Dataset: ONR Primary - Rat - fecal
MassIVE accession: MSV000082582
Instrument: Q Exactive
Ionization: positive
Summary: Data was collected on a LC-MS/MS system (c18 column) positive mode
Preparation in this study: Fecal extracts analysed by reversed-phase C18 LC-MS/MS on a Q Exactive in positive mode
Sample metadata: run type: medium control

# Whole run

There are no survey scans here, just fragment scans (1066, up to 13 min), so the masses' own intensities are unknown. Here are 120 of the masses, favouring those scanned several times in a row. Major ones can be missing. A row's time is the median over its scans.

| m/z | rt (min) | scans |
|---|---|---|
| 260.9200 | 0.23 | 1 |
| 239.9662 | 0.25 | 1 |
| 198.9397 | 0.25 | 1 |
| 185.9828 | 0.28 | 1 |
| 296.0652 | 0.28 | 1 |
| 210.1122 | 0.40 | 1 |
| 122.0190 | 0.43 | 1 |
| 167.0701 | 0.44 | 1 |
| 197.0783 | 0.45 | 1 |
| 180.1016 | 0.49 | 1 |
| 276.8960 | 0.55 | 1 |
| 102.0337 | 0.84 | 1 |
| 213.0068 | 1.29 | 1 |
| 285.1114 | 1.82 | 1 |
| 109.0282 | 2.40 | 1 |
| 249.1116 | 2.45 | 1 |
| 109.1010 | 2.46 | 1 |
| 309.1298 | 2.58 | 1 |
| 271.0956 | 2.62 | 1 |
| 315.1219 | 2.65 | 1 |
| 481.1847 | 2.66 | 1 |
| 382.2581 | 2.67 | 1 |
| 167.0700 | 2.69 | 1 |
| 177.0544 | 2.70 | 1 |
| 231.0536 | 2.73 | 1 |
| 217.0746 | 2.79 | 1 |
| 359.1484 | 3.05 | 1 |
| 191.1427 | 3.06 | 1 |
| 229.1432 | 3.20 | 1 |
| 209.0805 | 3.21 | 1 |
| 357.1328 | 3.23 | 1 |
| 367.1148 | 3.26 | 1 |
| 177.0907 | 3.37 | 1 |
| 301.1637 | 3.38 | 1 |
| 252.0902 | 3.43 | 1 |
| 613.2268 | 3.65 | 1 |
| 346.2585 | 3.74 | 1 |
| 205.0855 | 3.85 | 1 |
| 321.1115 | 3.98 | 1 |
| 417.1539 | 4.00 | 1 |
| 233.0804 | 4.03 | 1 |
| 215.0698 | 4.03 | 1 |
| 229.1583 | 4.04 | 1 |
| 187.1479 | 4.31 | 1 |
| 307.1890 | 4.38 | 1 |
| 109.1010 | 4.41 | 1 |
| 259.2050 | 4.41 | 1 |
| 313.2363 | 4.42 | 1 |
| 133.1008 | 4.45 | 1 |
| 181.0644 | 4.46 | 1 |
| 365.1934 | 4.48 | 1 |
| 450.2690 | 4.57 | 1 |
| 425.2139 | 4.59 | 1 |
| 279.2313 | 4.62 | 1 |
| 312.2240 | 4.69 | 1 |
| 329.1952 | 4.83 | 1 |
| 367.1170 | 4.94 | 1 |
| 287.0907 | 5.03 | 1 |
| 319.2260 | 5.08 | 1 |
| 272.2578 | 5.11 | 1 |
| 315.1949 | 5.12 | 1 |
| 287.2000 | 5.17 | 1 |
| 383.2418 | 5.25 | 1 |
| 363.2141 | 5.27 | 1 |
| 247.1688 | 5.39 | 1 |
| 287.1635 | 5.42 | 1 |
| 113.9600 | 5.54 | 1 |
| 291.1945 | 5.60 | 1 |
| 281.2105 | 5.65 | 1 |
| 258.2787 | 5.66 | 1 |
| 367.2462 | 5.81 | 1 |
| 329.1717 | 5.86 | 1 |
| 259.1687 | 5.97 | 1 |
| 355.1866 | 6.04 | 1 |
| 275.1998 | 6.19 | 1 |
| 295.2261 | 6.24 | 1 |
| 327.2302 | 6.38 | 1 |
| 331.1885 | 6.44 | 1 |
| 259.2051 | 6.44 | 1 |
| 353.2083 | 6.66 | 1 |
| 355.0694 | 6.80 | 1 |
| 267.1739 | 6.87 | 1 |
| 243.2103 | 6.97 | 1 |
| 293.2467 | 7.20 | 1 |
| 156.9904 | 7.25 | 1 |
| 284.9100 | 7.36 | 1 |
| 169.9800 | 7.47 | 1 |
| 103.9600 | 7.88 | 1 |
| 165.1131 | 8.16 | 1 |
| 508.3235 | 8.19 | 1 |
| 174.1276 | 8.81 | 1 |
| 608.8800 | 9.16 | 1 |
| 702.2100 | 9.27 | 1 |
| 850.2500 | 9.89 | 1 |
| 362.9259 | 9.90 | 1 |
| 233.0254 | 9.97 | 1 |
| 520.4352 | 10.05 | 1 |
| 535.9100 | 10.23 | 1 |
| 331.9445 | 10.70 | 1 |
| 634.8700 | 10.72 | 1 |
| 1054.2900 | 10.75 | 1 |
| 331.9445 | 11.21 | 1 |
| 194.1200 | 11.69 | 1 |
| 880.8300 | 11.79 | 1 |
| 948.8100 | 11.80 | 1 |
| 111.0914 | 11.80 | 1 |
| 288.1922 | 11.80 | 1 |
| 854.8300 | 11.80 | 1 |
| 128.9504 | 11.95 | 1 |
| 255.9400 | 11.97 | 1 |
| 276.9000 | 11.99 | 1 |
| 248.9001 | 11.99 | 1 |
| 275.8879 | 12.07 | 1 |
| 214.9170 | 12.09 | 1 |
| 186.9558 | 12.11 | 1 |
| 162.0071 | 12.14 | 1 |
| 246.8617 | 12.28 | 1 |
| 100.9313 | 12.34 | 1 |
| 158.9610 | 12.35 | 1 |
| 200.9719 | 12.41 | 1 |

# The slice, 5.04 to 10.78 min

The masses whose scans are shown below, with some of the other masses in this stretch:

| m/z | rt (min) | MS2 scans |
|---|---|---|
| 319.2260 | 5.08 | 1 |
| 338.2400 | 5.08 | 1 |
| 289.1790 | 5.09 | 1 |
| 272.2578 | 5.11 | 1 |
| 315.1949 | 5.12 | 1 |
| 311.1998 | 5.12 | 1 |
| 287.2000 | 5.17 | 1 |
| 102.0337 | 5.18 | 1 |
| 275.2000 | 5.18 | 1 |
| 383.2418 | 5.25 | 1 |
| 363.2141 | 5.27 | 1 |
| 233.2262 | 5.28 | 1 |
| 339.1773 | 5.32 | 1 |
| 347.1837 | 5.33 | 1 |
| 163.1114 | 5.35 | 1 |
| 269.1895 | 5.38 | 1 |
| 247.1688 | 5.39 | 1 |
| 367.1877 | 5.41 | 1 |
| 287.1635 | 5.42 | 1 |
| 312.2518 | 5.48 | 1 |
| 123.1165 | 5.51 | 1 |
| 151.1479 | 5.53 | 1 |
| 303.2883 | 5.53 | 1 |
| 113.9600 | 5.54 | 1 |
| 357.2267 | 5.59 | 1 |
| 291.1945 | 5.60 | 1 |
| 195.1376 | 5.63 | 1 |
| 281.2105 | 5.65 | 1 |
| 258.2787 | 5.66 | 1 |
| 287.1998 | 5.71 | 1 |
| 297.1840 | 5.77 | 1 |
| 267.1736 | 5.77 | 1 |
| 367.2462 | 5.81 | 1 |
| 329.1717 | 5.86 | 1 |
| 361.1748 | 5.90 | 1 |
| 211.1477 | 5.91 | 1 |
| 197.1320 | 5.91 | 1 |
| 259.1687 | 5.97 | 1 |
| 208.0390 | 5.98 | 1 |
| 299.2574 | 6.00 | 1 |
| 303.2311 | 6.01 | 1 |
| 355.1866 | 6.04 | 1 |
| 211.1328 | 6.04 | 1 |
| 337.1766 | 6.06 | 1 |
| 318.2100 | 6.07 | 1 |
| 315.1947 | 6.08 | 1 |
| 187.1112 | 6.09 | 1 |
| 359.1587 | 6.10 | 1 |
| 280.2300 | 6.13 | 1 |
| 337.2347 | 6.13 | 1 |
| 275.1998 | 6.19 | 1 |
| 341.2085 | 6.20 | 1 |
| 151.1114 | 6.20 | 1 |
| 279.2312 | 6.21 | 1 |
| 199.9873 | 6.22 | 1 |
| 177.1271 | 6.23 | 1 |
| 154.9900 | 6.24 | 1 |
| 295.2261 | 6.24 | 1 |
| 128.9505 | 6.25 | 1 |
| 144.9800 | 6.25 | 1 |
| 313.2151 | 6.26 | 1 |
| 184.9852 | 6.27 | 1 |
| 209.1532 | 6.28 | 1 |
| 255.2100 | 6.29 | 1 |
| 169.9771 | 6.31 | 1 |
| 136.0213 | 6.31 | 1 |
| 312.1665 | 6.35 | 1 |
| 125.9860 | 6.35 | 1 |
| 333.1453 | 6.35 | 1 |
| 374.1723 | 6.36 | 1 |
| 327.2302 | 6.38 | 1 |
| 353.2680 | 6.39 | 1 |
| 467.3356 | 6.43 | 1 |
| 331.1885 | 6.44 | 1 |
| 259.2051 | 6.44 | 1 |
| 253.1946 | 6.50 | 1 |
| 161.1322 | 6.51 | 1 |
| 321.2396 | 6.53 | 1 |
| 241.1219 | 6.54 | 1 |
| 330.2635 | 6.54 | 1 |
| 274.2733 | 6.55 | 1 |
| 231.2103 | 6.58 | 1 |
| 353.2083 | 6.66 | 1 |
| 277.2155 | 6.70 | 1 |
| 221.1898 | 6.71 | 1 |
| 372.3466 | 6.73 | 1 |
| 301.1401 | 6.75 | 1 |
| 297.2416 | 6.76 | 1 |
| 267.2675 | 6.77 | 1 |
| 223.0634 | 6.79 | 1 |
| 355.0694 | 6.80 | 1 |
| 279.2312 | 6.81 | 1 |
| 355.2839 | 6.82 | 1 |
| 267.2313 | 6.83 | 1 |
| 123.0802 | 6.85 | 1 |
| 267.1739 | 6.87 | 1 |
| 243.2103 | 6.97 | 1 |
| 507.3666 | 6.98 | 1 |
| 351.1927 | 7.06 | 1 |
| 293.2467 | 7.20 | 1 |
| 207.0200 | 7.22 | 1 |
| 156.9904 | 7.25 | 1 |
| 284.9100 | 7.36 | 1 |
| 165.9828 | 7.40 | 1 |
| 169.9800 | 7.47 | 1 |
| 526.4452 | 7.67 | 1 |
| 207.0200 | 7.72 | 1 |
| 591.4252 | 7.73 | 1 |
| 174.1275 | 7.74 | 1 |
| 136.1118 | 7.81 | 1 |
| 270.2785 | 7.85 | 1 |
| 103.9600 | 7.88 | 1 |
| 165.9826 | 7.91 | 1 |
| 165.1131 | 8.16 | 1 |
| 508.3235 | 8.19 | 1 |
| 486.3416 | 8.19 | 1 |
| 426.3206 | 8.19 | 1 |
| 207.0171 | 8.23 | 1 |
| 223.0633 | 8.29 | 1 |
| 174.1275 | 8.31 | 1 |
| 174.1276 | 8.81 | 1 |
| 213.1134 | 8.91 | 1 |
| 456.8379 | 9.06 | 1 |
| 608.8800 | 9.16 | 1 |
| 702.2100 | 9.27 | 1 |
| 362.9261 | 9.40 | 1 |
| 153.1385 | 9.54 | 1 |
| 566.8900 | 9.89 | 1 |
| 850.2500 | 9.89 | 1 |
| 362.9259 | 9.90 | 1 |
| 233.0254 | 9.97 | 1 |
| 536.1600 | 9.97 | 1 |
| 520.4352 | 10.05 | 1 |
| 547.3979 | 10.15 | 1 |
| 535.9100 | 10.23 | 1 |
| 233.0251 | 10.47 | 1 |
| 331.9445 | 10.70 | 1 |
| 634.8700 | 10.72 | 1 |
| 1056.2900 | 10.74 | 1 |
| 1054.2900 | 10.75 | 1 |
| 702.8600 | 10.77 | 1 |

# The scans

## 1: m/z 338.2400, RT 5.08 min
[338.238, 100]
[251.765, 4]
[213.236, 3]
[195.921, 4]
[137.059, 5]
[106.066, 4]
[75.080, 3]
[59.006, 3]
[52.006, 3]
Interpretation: Tentative composition C20H33O4+. What was isolated is the M+1 isotope of that ion.

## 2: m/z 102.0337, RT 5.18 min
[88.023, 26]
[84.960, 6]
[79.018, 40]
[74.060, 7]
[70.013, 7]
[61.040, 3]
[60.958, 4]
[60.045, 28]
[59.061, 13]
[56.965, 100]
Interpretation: No confident match or formula.

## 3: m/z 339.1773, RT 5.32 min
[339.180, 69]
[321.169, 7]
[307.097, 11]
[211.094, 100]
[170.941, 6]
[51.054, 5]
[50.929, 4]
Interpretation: Formula candidates: C16H28NaO6+ 0.32.

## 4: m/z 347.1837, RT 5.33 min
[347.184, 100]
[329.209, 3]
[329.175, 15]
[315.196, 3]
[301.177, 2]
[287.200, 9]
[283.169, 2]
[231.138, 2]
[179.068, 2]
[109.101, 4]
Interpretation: Tentative composition C20H27O5+. Confidence 0.70.
Fragment ions: 109.101 = C8H13+; 231.138 = C15H19O2+; 283.169 = C19H23O2+ (CH2O2 + H2O lost); 329.175 = C20H25O4+ (H2O lost); 347.184 = precursor

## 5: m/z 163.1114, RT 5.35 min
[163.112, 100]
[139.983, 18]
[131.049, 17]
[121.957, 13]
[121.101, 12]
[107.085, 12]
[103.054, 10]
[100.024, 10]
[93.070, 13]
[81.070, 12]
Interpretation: Ion formula C11H15O+; adduct and structure open. Confidence 1.00.
Fragment ions: 81.070 = C6H9+ (C5H6O lost); 93.070 = C7H9+ (C4H6O lost); 103.054 = C8H7+ (C3H8O lost); 107.085 = C8H11+ (C3H4O lost); 121.101 = C9H13+ (C2H2O lost); 163.112 = precursor

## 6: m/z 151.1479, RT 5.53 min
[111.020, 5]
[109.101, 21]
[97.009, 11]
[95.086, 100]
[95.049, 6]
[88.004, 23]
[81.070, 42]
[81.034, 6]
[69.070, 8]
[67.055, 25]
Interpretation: Ion formula C11H19+; adduct and structure open. Confidence 1.00.
Fragment ions: 67.055 = C5H7+ (C6H12 lost); 69.070 = C5H9+ (C6H10 lost); 81.070 = C6H9+ (C5H10 lost); 95.086 = C7H11+ (C4H8 lost); 109.101 = C8H13+ (C3H6 lost)

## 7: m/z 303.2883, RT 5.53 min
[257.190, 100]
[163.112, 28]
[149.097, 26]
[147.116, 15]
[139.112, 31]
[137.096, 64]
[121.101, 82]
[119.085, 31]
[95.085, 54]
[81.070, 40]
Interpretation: Ion formula C18H39O3+; adduct and structure open. Another ion of the same compound would help confirm this.

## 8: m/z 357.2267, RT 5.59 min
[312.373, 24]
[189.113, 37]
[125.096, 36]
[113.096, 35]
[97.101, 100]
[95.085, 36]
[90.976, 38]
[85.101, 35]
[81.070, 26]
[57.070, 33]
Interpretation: Small ions: 125.096 C8H13O+, 113.096 C7H13O+, 97.101 C7H13+, 95.085 C7H11+, 85.101 C6H13+, 81.070 C6H9+, 57.070 C4H9+.

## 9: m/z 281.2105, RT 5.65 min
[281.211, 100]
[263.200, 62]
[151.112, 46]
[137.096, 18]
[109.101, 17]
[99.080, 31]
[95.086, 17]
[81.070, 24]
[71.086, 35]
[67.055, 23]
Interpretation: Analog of FA 18:3;O; mass difference -14.0157, -CH2. Ion C17H29O3+, neutral C17H28O3. Probably one CH2 fewer (demethylated form or lower homolog); the site is not known. Treat the relationship as a lead only.
Fragment ions: 67.055 = C5H7+; 71.086 = C5H11+; 81.070 = C6H9+; 95.086 = C7H11+; 99.080 = C6H11O+; 109.101 = C8H13+; 137.096 = C9H13O+; 151.112 = C10H15O+; 263.200 = C17H27O2+ (H2O lost); 281.211 = precursor

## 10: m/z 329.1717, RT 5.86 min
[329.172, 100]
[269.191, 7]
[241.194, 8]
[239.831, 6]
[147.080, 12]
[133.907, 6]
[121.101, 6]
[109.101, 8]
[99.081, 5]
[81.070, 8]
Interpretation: Ion formula C18H26NaO4+; adduct and structure open. Another ion of the same compound would help confirm this. Confidence 0.98.
Fragment ions: 81.070 = C6H9+; 99.081 = C6H11O+; 109.101 = C8H13+; 121.101 = C9H13+; 147.080 = C10H11O+; 329.172 = precursor

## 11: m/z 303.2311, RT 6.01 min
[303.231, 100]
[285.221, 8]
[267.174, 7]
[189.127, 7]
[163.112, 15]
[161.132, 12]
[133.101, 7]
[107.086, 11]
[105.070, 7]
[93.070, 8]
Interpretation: Ion formula C20H31O2+; adduct and structure open. Confidence 1.00.
Fragment ions: 93.070 = C7H9+; 105.070 = C8H9+; 107.086 = C8H11+; 133.101 = C10H13+; 161.132 = C12H17+; 163.112 = C11H15O+; 189.127 = C13H17O+; 285.221 = C20H29O+ (H2O lost); 303.231 = precursor

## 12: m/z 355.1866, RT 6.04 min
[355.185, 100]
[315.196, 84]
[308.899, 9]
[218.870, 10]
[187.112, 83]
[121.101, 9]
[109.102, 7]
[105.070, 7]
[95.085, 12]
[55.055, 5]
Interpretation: Small ions: 121.101 C9H13+, 105.070 C8H9+, 95.085 C7H11+.

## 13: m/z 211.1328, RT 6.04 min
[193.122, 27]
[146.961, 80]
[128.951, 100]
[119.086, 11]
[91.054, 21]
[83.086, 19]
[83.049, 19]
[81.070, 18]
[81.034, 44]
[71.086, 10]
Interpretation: C12H19O3+; most likely C12H18O3 as [M+H]+. No structure assigned.

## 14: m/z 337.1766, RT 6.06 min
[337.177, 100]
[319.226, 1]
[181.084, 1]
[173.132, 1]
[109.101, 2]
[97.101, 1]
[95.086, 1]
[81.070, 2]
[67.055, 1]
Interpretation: [M+H]+ of C18H20N6O; best candidate, uncertain: CN1C(=O)N(C)C2(c3ccccc3)NNC(N)=NC12c1ccccc1. A better scan would help confirm this. Confidence 0.61.
Fragment ions: 67.055 = C5H7+; 81.070 = C6H9+; 95.086 = C7H11+; 97.101 = C7H13+; 109.101 = C8H13+; 173.132 = C13H17+; 181.084 = C6H9N6O+; 337.177 = precursor
Ranked candidates for C18H20N6O [M+H]+: CN1C(=O)N(C)C2(c3ccccc3)NNC(N)=NC12c1ccccc1: 0.61; something else: 0.39

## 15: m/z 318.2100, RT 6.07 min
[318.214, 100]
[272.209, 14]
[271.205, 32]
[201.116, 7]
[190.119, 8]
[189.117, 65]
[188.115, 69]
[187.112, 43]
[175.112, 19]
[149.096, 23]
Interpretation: Unknown.

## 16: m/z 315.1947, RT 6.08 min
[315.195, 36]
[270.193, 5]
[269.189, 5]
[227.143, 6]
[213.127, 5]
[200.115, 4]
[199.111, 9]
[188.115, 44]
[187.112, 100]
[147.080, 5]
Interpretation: [M+H]+ of 1,4a-dimethyl-9-oxo-7-propan-2-yl-3,4,10,10a-tetrahydro-2H-phenanthrene-1-carboxylic acid (C20H26O3); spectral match. CC(C)c1ccc2c(c1)C(=O)CC1C(C)(C(=O)O)CCCC21C. Compound class: Lipids and lipid-like molecules > Prenol lipids.
Fragment ions: 147.080 = C10H11O+; 187.112 = C13H15O+; 199.111 = C14H15O+; 213.127 = C15H17O+; 227.143 = C16H19O+ (C4H8O2 lost); 269.189 = C19H25O+ (CH2O2 lost); 315.195 = precursor

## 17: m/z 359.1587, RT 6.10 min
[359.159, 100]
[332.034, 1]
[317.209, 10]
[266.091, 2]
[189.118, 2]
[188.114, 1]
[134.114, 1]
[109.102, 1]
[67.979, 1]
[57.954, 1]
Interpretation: Appears at about the same time as scan 16, and the two masses fit one molecule, C20H26O3, as [M+H]+ there and [M+2Na-H]+ here. Going by this scan only: Tentative composition C18H20N6NaO+. Another ion of the same compound would help confirm this.

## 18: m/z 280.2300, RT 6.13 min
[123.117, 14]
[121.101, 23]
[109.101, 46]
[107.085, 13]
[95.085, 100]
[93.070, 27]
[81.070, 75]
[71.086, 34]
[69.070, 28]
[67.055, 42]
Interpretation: Small ions: 71.086 C5H11+, 69.070 C5H9+, 67.055 C5H7+.

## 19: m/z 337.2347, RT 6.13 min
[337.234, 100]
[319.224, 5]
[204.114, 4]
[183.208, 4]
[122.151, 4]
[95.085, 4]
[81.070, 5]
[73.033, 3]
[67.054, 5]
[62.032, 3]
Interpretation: Tentative composition C18H34NaO4+. The call may need more than this one scan.

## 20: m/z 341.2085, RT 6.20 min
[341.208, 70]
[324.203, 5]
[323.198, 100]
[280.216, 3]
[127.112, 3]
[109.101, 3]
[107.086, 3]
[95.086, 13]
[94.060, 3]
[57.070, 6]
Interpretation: C20H30NaO3+; most likely C20H30O3 as [M+Na]+. No structure assigned. Confidence 0.87.
Fragment ions: 57.070 = C4H9+; 95.086 = C7H11+; 323.198 = C20H28NaO2+ (H2O lost); 341.208 = precursor
Ranked candidates for C20H30O3 [M+Na]+: 12-Hydroxyabietic acid, CC(C)C1=CC2=CCC3C(C)(C(=O)O)CCCC3(C)C2CC1O: 0.05; (Ent-7alpha)-7-Hydroxy-8(14),15-pimaradien-19-oic acid, C=CC1(C)C=C2C(O)CC3C(C)(C(=O)O)CCCC3(C)C2CC1: 0.05; something else: 0.90

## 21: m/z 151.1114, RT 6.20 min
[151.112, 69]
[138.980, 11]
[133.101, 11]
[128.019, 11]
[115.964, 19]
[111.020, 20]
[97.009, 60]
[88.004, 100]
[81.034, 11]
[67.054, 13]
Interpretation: Ion formula C10H15O+; adduct and structure open. May be an in-source fragment. Some main peaks are unassigned, so the spectrum may be mixed.

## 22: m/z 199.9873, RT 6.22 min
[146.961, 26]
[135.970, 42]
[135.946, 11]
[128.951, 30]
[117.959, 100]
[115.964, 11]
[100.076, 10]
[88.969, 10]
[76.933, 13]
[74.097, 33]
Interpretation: Likely inorganic or metal-containing ion. Confidence 0.80.

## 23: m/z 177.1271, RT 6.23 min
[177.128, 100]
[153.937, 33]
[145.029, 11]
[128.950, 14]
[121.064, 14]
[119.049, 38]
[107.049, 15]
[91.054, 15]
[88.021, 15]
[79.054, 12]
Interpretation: C12H17O+; most likely C12H16O as [M+H]+. No structure assigned. Confidence 0.80.
Fragment ions: 79.054 = C6H7+ (C6H10O lost); 91.054 = C7H7+ (C5H10O lost); 107.049 = C7H7O+ (C5H10 lost); 119.049 = C8H7O+ (C4H10 lost); 121.064 = C8H9O+ (C4H8 lost); 177.128 = precursor
Ranked candidates for C12H16O [M+H]+: 7,7-dimethyl-1,5,6,8-tetrahydronaphthalen-2-one, CC1(C)CCC2=C(CC(=O)C=C2)C1: 0.07; 6,6-dimethyl-1,5,7,8-tetrahydronaphthalen-2-one, CC1(C)CCC2=C(C=CC(=O)C2)C1: 0.06; Hexanophenone, CCCCCC(=O)c1ccccc1: 0.05; something else: 0.82

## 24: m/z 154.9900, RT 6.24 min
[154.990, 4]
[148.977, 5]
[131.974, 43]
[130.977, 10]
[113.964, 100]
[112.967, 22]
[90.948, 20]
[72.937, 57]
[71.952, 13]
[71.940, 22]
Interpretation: Likely inorganic or metal-containing ion. Confidence 0.80.

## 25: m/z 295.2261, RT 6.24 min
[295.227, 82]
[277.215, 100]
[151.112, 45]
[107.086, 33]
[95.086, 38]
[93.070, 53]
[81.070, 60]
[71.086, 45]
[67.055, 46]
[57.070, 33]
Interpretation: C18H31O3+; most likely C18H30O3 as [M+H]+. No structure assigned. Confidence 0.95. Likely class: Fatty Acyls.
Fragment ions: 57.070 = C4H9+; 67.055 = C5H7+; 71.086 = C5H11+; 81.070 = C6H9+; 93.070 = C7H9+; 95.086 = C7H11+; 107.086 = C8H11+; 151.112 = C10H15O+; 277.215 = C18H29O2+ (H2O lost); 295.227 = precursor

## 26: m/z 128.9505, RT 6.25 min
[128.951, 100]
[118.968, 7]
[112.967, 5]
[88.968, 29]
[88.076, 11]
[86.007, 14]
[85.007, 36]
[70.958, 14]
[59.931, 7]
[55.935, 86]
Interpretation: Likely inorganic or metal-containing ion. Confidence 0.80.

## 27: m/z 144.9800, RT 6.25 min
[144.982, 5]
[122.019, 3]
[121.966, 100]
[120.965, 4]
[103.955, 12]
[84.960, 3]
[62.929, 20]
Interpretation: Likely inorganic or metal-containing ion. Confidence 0.80.

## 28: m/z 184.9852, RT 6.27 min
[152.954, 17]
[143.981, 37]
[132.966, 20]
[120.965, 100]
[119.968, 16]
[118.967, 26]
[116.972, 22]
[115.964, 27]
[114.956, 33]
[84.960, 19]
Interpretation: Likely inorganic or metal-containing ion. Confidence 0.80.

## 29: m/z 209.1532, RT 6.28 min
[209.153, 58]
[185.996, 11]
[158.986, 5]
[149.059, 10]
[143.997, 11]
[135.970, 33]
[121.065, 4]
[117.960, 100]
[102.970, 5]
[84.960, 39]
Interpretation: Ion formula C13H21O2+; adduct and structure open. A better scan would help confirm this. Some main peaks are unassigned, so the spectrum may be mixed.

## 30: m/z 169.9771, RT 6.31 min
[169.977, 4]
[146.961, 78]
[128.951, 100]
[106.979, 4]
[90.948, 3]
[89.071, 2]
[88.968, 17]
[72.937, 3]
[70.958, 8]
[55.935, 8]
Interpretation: Likely inorganic or metal-containing ion. Confidence 0.80.

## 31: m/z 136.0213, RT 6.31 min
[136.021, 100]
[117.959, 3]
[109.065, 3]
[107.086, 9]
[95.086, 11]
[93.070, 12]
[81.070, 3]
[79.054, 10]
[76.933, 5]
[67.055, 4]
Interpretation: Not annotated.

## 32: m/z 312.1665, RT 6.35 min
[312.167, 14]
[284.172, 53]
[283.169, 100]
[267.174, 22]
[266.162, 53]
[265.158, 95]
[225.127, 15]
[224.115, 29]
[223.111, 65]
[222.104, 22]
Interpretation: Tentative composition C20H23O3+. What was isolated is the M+1 isotope of that ion. Confidence 0.88.

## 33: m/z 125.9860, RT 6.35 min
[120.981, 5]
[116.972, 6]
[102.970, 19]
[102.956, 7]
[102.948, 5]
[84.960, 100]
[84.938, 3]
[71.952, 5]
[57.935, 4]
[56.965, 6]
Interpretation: Likely inorganic or metal-containing ion. Confidence 0.80.

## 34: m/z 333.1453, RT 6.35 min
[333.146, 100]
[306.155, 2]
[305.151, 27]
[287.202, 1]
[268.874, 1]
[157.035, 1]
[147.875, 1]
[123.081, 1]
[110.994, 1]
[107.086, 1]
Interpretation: Ion formula C20H22NaO3+; adduct and structure open. Another ion of the same compound would help confirm this. Confidence 0.95.
Fragment ions: 107.086 = C8H11+; 123.081 = C8H11O+; 305.151 = C19H22NaO2+ (CO lost); 333.146 = precursor

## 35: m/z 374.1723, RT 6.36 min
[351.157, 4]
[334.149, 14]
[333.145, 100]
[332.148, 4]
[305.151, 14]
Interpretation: Formula candidates: C18H29ClNO5+ 0.13.

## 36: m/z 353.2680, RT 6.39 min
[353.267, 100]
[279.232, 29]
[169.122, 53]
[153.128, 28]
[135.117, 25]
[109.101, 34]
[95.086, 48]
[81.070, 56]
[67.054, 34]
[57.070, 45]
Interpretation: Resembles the [M+H-H2O]+ spectrum of MG 16:1 (m/z 311.2581); the precursor differs by +C2H2O. Ion formula C21H37O4+. The scaffold is a hypothesis.
Fragment ions: 57.070 = C4H9+; 67.054 = C5H7+; 81.070 = C6H9+; 95.086 = C7H11+; 109.101 = C8H13+; 135.117 = C10H15+; 153.128 = C10H17O+; 169.122 = C10H17O2+; 279.232 = C18H31O2+ (C3H6O2 lost); 353.267 = precursor

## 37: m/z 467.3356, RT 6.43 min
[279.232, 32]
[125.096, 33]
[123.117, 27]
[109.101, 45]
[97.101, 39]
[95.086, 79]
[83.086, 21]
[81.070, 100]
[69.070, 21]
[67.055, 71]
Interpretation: Ion formula C27H47O6+; adduct and structure open. Confidence 0.97. Likely class: Fatty Acyls.
Fragment ions: 67.055 = C5H7+; 69.070 = C5H9+; 81.070 = C6H9+; 83.086 = C6H11+; 95.086 = C7H11+; 97.101 = C7H13+; 109.101 = C8H13+; 123.117 = C9H15+; 125.096 = C8H13O+; 279.232 = C18H31O2+

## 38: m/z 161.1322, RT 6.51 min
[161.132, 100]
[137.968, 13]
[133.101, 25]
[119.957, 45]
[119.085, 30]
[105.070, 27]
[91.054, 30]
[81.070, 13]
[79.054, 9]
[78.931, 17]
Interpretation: Ion formula C12H17+; adduct and structure open. Confidence 1.00.
Fragment ions: 79.054 = C6H7+ (C6H10 lost); 81.070 = C6H9+ (C6H8 lost); 91.054 = C7H7+ (C5H10 lost); 105.070 = C8H9+ (C4H8 lost); 119.085 = C9H11+ (C3H6 lost); 133.101 = C10H13+ (C2H4 lost); 161.132 = precursor

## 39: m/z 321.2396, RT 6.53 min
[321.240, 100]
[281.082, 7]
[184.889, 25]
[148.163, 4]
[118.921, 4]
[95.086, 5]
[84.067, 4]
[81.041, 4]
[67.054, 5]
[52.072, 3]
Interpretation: Ion formula C18H34NaO3+; adduct and structure open. Another ion of the same compound would help confirm this.

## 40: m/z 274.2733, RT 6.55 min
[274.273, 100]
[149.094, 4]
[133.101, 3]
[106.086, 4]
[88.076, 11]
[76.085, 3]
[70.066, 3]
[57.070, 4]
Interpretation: Ion formula C16H36NO2+; adduct and structure open. Confidence 1.00.
Fragment ions: 57.070 = C4H9+; 70.066 = C4H8N+; 88.076 = C4H10NO+; 106.086 = C4H12NO2+; 274.273 = precursor

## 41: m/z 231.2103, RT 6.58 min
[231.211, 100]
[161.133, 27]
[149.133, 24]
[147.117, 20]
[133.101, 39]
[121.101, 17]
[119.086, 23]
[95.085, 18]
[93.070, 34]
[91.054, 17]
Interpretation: Ion formula C17H27+; adduct and structure open. Confidence 1.00.
Fragment ions: 91.054 = C7H7+; 93.070 = C7H9+; 95.085 = C7H11+; 119.086 = C9H11+; 121.101 = C9H13+; 133.101 = C10H13+ (C7H14 lost); 147.117 = C11H15+ (C6H12 lost); 149.133 = C11H17+ (C6H10 lost); 161.133 = C12H17+ (C5H10 lost); 231.211 = precursor

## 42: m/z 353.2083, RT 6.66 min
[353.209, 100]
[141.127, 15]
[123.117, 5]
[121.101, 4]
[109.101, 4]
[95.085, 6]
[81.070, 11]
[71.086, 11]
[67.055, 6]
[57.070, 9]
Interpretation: Formula only (level 4): C21H30O3, [M+Na]+.
Fragment ions: 57.070 = C4H9+; 67.055 = C5H7+; 71.086 = C5H11+; 81.070 = C6H9+; 95.085 = C7H11+; 109.101 = C8H13+; 121.101 = C9H13+; 123.117 = C9H15+; 141.127 = C9H17O+; 353.209 = precursor

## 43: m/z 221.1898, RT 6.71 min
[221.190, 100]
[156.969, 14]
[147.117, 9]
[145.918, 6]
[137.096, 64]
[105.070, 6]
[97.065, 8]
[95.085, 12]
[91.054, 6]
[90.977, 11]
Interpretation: Ion formula C15H25O+; adduct and structure open. Confidence 0.98.
Fragment ions: 91.054 = C7H7+; 95.085 = C7H11+; 97.065 = C6H9O+; 105.070 = C8H9+; 137.096 = C9H13O+ (C6H12 lost); 147.117 = C11H15+ (C4H10O lost); 221.190 = precursor

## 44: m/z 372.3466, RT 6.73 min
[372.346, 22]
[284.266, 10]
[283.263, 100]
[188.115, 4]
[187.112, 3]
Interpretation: Ion formula C22H46NO3+; adduct and structure open. Confidence 0.98.
Fragment ions: 283.263 = C18H35O2+ (C4H11NO lost); 372.346 = precursor

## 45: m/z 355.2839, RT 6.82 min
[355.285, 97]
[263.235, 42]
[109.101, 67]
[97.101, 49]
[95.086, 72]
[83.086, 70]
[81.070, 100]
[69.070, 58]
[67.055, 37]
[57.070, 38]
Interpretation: Ion formula C21H39O4+; adduct and structure open. Confidence 1.00.
Fragment ions: 57.070 = C4H9+; 67.055 = C5H7+; 69.070 = C5H9+; 81.070 = C6H9+; 83.086 = C6H11+; 95.086 = C7H11+; 97.101 = C7H13+; 109.101 = C8H13+; 355.285 = precursor

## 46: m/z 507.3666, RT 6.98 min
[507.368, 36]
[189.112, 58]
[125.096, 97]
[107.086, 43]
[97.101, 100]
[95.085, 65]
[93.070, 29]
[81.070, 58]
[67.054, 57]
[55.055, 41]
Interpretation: Ion formula C30H51O6+; adduct and structure open. Confidence 0.98.
Fragment ions: 55.055 = C4H7+; 67.054 = C5H7+; 81.070 = C6H9+; 93.070 = C7H9+; 95.085 = C7H11+; 97.101 = C7H13+; 107.086 = C8H11+; 125.096 = C8H13O+; 189.112 = C9H17O4+; 507.368 = precursor

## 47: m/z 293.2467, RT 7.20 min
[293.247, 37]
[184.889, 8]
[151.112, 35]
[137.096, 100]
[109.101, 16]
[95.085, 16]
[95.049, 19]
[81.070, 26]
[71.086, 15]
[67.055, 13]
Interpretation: Ion formula C19H33O2+; adduct and structure open. Confidence 0.99.
Fragment ions: 67.055 = C5H7+; 71.086 = C5H11+; 81.070 = C6H9+; 95.049 = C6H7O+; 95.085 = C7H11+; 109.101 = C8H13+; 137.096 = C9H13O+; 151.112 = C10H15O+; 293.247 = precursor

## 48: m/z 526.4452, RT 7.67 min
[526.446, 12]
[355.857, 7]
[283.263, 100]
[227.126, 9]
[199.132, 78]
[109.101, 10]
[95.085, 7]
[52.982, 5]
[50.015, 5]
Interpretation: Formula candidates: C31H60NO5+ 0.89. If C31H60NO5+: peaks explained: 283.263 C18H35O2+, 199.132 C11H19O3+, 109.101 C8H13+, 95.085 C7H11+.

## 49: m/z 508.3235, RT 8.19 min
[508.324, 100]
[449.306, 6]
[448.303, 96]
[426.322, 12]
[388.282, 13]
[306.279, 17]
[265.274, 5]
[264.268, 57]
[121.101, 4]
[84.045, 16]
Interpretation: C26H47NNaO7+; most likely C26H47NO7 as [M+Na]+. No structure assigned. Confidence 0.97. Likely class: Carboxylic acids and derivatives.
Fragment ions: 84.045 = C4H6NO+; 121.101 = C9H13+; 264.268 = C18H34N+; 306.279 = C20H36NO+; 388.282 = C22H39NNaO3+; 426.322 = C24H44NO5+ (C2H3NaO2 lost); 448.303 = C24H43NNaO5+ (C2H4O2 lost); 508.324 = precursor
Ranked candidates for C26H47NO7 [M+Na]+: [(2S,3S,4R)-2-acetamido-3,4-diacetyloxyoctadecyl] acetate, CCCCCCCCCCCCCCC(OC(C)=O)C(OC(C)=O)C(COC(C)=O)NC(C)=O: 0.33; CC(=O)NC(COC(C)=O)C(OC(C)=O)C(CCCCCCCCCCCC(C)C)OC(C)=O (in silico): 0.07; [(2R,3R,6S)-2-acetamido-3,6-diacetyloxyoctadecyl] acetate, CCCCCCCCCCCCC(CCC(OC(C)=O)C(COC(C)=O)NC(C)=O)OC(C)=O: 0.05; something else: 0.55

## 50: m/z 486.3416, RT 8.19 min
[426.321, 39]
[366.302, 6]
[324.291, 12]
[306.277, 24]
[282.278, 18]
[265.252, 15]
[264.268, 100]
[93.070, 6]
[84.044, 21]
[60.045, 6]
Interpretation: Comes out with scan 49, and together they fit one molecule, C26H47NO7, as [M+Na]+ there and [M+H]+ here. Tentatively [(2S,3S,4R)-2-acetamido-3,4-diacetyloxyoctadecyl] acetate, CCCCCCCCCCCCCCC(OC(C)=O)C(OC(C)=O)C(COC(C)=O)NC(C)=O or a related isomer (C26H47NO7, [M+H]+). Confidence 0.51. Likely class: Carboxylic acids and derivatives.
Fragment ions: 60.045 = C2H6NO+; 84.044 = C4H6NO+; 93.070 = C7H9+; 264.268 = C18H34N+; 265.252 = C18H33O+; 282.278 = C18H36NO+; 426.321 = C24H44NO5+ (C2H4O2 lost)
Ranked candidates for C26H47NO7 [M+H]+: [(2S,3S,4R)-2-acetamido-3,4-diacetyloxyoctadecyl] acetate, CCCCCCCCCCCCCCC(OC(C)=O)C(OC(C)=O)C(COC(C)=O)NC(C)=O: 0.32; CC(=O)NC(COC(C)=O)C(OC(C)=O)C(CCCCCCCCCCCC(C)C)OC(C)=O (in silico): 0.06; something else: 0.62

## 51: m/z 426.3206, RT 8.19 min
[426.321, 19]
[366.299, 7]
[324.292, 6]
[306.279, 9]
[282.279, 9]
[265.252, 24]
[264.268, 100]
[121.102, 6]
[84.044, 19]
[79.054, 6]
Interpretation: Ion formula C24H44NO5+; adduct and structure open. Confidence 0.99. Likely class: Carboxylic acids and derivatives.
Fragment ions: 79.054 = C6H7+; 84.044 = C4H6NO+; 121.102 = C9H13+; 264.268 = C18H34N+; 265.252 = C18H33O+; 282.279 = C18H36NO+; 306.279 = C20H36NO+; 426.321 = precursor

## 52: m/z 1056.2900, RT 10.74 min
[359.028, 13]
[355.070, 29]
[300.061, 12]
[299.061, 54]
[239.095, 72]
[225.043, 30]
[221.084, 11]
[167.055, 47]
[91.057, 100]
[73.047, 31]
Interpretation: Likely siloxane background ion. Confidence 0.95.

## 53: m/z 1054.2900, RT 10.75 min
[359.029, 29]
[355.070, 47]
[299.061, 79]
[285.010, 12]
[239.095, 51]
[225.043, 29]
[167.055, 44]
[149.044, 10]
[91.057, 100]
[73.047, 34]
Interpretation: Likely siloxane background ion. Confidence 0.95.

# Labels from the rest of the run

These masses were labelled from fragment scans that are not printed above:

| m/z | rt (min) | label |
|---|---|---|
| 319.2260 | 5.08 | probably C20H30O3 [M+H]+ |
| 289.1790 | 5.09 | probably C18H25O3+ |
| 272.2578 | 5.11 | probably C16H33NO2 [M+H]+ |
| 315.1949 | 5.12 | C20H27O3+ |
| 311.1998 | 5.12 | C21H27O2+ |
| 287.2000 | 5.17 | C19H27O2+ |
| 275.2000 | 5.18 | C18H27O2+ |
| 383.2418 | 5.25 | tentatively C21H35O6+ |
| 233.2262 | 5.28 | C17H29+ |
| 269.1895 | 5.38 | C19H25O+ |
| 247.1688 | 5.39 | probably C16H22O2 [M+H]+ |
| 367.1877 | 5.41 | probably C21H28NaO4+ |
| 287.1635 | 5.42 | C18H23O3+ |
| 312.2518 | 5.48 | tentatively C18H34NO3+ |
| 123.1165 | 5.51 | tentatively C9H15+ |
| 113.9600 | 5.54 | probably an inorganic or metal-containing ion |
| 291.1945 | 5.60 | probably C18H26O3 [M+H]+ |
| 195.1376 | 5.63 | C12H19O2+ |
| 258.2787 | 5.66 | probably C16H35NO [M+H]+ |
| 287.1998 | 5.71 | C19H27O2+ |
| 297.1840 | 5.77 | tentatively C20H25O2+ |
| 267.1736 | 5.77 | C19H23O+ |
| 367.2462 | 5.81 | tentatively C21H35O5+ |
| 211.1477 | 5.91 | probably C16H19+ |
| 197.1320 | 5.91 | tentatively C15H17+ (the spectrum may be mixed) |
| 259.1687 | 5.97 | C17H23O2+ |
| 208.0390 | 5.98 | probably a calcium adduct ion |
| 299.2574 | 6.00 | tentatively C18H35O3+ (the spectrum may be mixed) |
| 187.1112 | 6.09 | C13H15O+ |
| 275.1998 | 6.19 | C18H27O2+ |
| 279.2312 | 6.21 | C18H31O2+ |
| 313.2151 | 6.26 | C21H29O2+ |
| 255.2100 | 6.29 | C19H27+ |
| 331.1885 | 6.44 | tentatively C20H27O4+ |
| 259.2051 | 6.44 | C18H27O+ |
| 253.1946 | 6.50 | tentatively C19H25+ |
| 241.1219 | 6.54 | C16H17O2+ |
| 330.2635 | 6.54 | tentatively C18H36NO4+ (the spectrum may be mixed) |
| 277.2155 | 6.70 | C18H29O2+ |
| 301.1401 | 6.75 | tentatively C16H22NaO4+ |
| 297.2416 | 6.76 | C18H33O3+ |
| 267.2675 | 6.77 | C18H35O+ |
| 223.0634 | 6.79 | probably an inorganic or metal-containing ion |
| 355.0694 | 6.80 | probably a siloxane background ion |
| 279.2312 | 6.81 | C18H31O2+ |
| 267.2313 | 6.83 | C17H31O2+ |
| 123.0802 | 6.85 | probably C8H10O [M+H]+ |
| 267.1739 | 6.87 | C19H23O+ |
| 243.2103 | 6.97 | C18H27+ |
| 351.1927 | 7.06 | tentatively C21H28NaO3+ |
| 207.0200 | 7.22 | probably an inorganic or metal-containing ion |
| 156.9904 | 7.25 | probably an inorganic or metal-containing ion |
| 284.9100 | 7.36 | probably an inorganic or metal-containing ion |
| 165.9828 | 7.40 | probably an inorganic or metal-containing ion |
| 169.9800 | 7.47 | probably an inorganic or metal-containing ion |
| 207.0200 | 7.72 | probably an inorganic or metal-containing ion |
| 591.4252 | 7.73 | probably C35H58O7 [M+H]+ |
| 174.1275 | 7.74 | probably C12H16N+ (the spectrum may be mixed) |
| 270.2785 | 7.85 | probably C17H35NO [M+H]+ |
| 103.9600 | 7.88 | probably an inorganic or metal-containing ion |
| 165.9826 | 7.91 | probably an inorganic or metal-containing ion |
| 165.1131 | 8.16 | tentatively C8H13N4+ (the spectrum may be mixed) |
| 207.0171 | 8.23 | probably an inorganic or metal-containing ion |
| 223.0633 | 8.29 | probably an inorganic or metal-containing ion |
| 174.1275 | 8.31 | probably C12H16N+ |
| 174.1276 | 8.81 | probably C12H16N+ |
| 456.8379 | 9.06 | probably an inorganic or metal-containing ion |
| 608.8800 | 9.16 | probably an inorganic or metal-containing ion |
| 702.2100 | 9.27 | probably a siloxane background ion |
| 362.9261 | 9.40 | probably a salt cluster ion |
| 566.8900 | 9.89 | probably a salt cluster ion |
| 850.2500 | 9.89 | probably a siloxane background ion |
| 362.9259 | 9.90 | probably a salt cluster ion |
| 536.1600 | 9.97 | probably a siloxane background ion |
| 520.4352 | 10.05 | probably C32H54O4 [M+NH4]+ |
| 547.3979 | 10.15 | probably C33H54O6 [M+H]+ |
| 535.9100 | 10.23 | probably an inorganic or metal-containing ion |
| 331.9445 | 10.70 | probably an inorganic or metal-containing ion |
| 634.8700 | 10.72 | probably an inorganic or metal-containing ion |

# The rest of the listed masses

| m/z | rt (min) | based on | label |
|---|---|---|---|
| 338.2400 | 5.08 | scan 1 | perhaps an isotope peak of C20H33O4+ |
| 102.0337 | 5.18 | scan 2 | unlabelled |
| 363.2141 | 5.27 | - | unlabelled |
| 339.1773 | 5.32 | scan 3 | unlabelled |
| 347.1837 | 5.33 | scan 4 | tentatively C20H27O5+ |
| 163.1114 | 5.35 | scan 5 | C11H15O+ |
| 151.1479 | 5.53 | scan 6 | C11H19+ |
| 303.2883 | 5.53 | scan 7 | probably C18H39O3+ |
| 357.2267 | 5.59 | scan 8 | unlabelled |
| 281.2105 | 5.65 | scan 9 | C17H29O3+ |
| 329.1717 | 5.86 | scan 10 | probably C18H26NaO4+ |
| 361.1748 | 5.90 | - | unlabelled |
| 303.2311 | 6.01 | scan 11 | C20H31O2+ |
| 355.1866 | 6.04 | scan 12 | unlabelled |
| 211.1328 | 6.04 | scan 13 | probably C12H18O3 [M+H]+ |
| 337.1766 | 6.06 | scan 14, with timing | tentatively CN1C(=O)N(C)C2(c3ccccc3)NNC(N)=NC12c1ccccc1, C18H20N6O [M+H]+, though it may just be [M+Na]+ of the molecule that gives 315.1947 (C20H26O3) |
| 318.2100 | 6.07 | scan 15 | unlabelled |
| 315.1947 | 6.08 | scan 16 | putatively 1,4a-dimethyl-9-oxo-7-propan-2-yl-3,4,10,10a-tetrahydro-2H-phenanthrene-1-carboxylic acid, C20H26O3 [M+H]+ |
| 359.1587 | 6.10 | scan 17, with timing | tentatively C18H20N6NaO+, though it may just be [M+2Na-H]+ of the molecule that gives 315.1947 (C20H26O3) |
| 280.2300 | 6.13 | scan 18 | unlabelled |
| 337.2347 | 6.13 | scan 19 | tentatively C18H34NaO4+ |
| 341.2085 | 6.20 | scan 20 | probably C20H30O3 [M+Na]+ |
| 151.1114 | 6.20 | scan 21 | probably C10H15O+ (the spectrum may be mixed) |
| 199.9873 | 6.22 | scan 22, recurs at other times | probably an inorganic or metal-containing ion (perhaps background, or a peak's tail) |
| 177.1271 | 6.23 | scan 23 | probably C12H16O [M+H]+ |
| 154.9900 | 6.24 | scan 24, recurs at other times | probably an inorganic or metal-containing ion (perhaps background, or a peak's tail) |
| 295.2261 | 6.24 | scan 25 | probably C18H30O3 [M+H]+ |
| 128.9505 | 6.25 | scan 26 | probably an inorganic or metal-containing ion |
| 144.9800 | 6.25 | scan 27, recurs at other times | probably an inorganic or metal-containing ion (perhaps background, or a peak's tail) |
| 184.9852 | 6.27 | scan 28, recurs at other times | probably an inorganic or metal-containing ion (perhaps background, or a peak's tail) |
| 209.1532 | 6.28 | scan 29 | probably C13H21O2+ (the spectrum may be mixed) |
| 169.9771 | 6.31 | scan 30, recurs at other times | probably an inorganic or metal-containing ion (perhaps background, or a peak's tail) |
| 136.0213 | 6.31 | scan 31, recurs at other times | unlabelled (perhaps background, or a peak's tail) |
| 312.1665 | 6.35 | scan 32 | perhaps an isotope peak of C20H23O3+ |
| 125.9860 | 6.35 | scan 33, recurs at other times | probably an inorganic or metal-containing ion (perhaps background, or a peak's tail) |
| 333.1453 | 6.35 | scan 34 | probably C20H22NaO3+ |
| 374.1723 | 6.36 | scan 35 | unlabelled |
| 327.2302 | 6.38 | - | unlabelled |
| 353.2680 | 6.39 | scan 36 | C21H37O4+ |
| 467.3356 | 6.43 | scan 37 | C27H47O6+ |
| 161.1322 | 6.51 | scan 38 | C12H17+ |
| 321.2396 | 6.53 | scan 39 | probably C18H34NaO3+ |
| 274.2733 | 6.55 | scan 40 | C16H36NO2+ |
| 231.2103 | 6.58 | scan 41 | C17H27+ |
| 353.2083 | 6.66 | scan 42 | probably C21H30O3 [M+Na]+ |
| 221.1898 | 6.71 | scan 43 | C15H25O+ |
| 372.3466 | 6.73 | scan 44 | C22H46NO3+ |
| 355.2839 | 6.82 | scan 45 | C21H39O4+ |
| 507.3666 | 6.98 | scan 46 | C30H51O6+ |
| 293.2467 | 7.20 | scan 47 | C19H33O2+ |
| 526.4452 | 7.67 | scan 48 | unlabelled |
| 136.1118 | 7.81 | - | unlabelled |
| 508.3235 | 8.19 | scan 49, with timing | probably [M+Na]+ of the molecule that gives 486.3416 (C26H47NO7) |
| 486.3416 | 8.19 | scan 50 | tentatively [(2S,3S,4R)-2-acetamido-3,4-diacetyloxyoctadecyl] acetate or an isomer, C26H47NO7 [M+H]+ |
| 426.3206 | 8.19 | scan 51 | C24H44NO5+ |
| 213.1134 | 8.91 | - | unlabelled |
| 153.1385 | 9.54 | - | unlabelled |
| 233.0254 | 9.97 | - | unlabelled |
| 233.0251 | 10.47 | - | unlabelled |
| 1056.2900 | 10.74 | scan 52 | probably a siloxane background ion |
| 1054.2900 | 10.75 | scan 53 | probably a siloxane background ion |
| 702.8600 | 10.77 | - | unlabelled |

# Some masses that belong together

- At 8.19 min, 2 masses probably come from one molecule, tentatively [(2S,3S,4R)-2-acetamido-3,4-diacetyloxyoctadecyl] acetate or an isomer (C26H47NO7): 486.3416 [M+H]+ and 508.3235 [M+Na]+.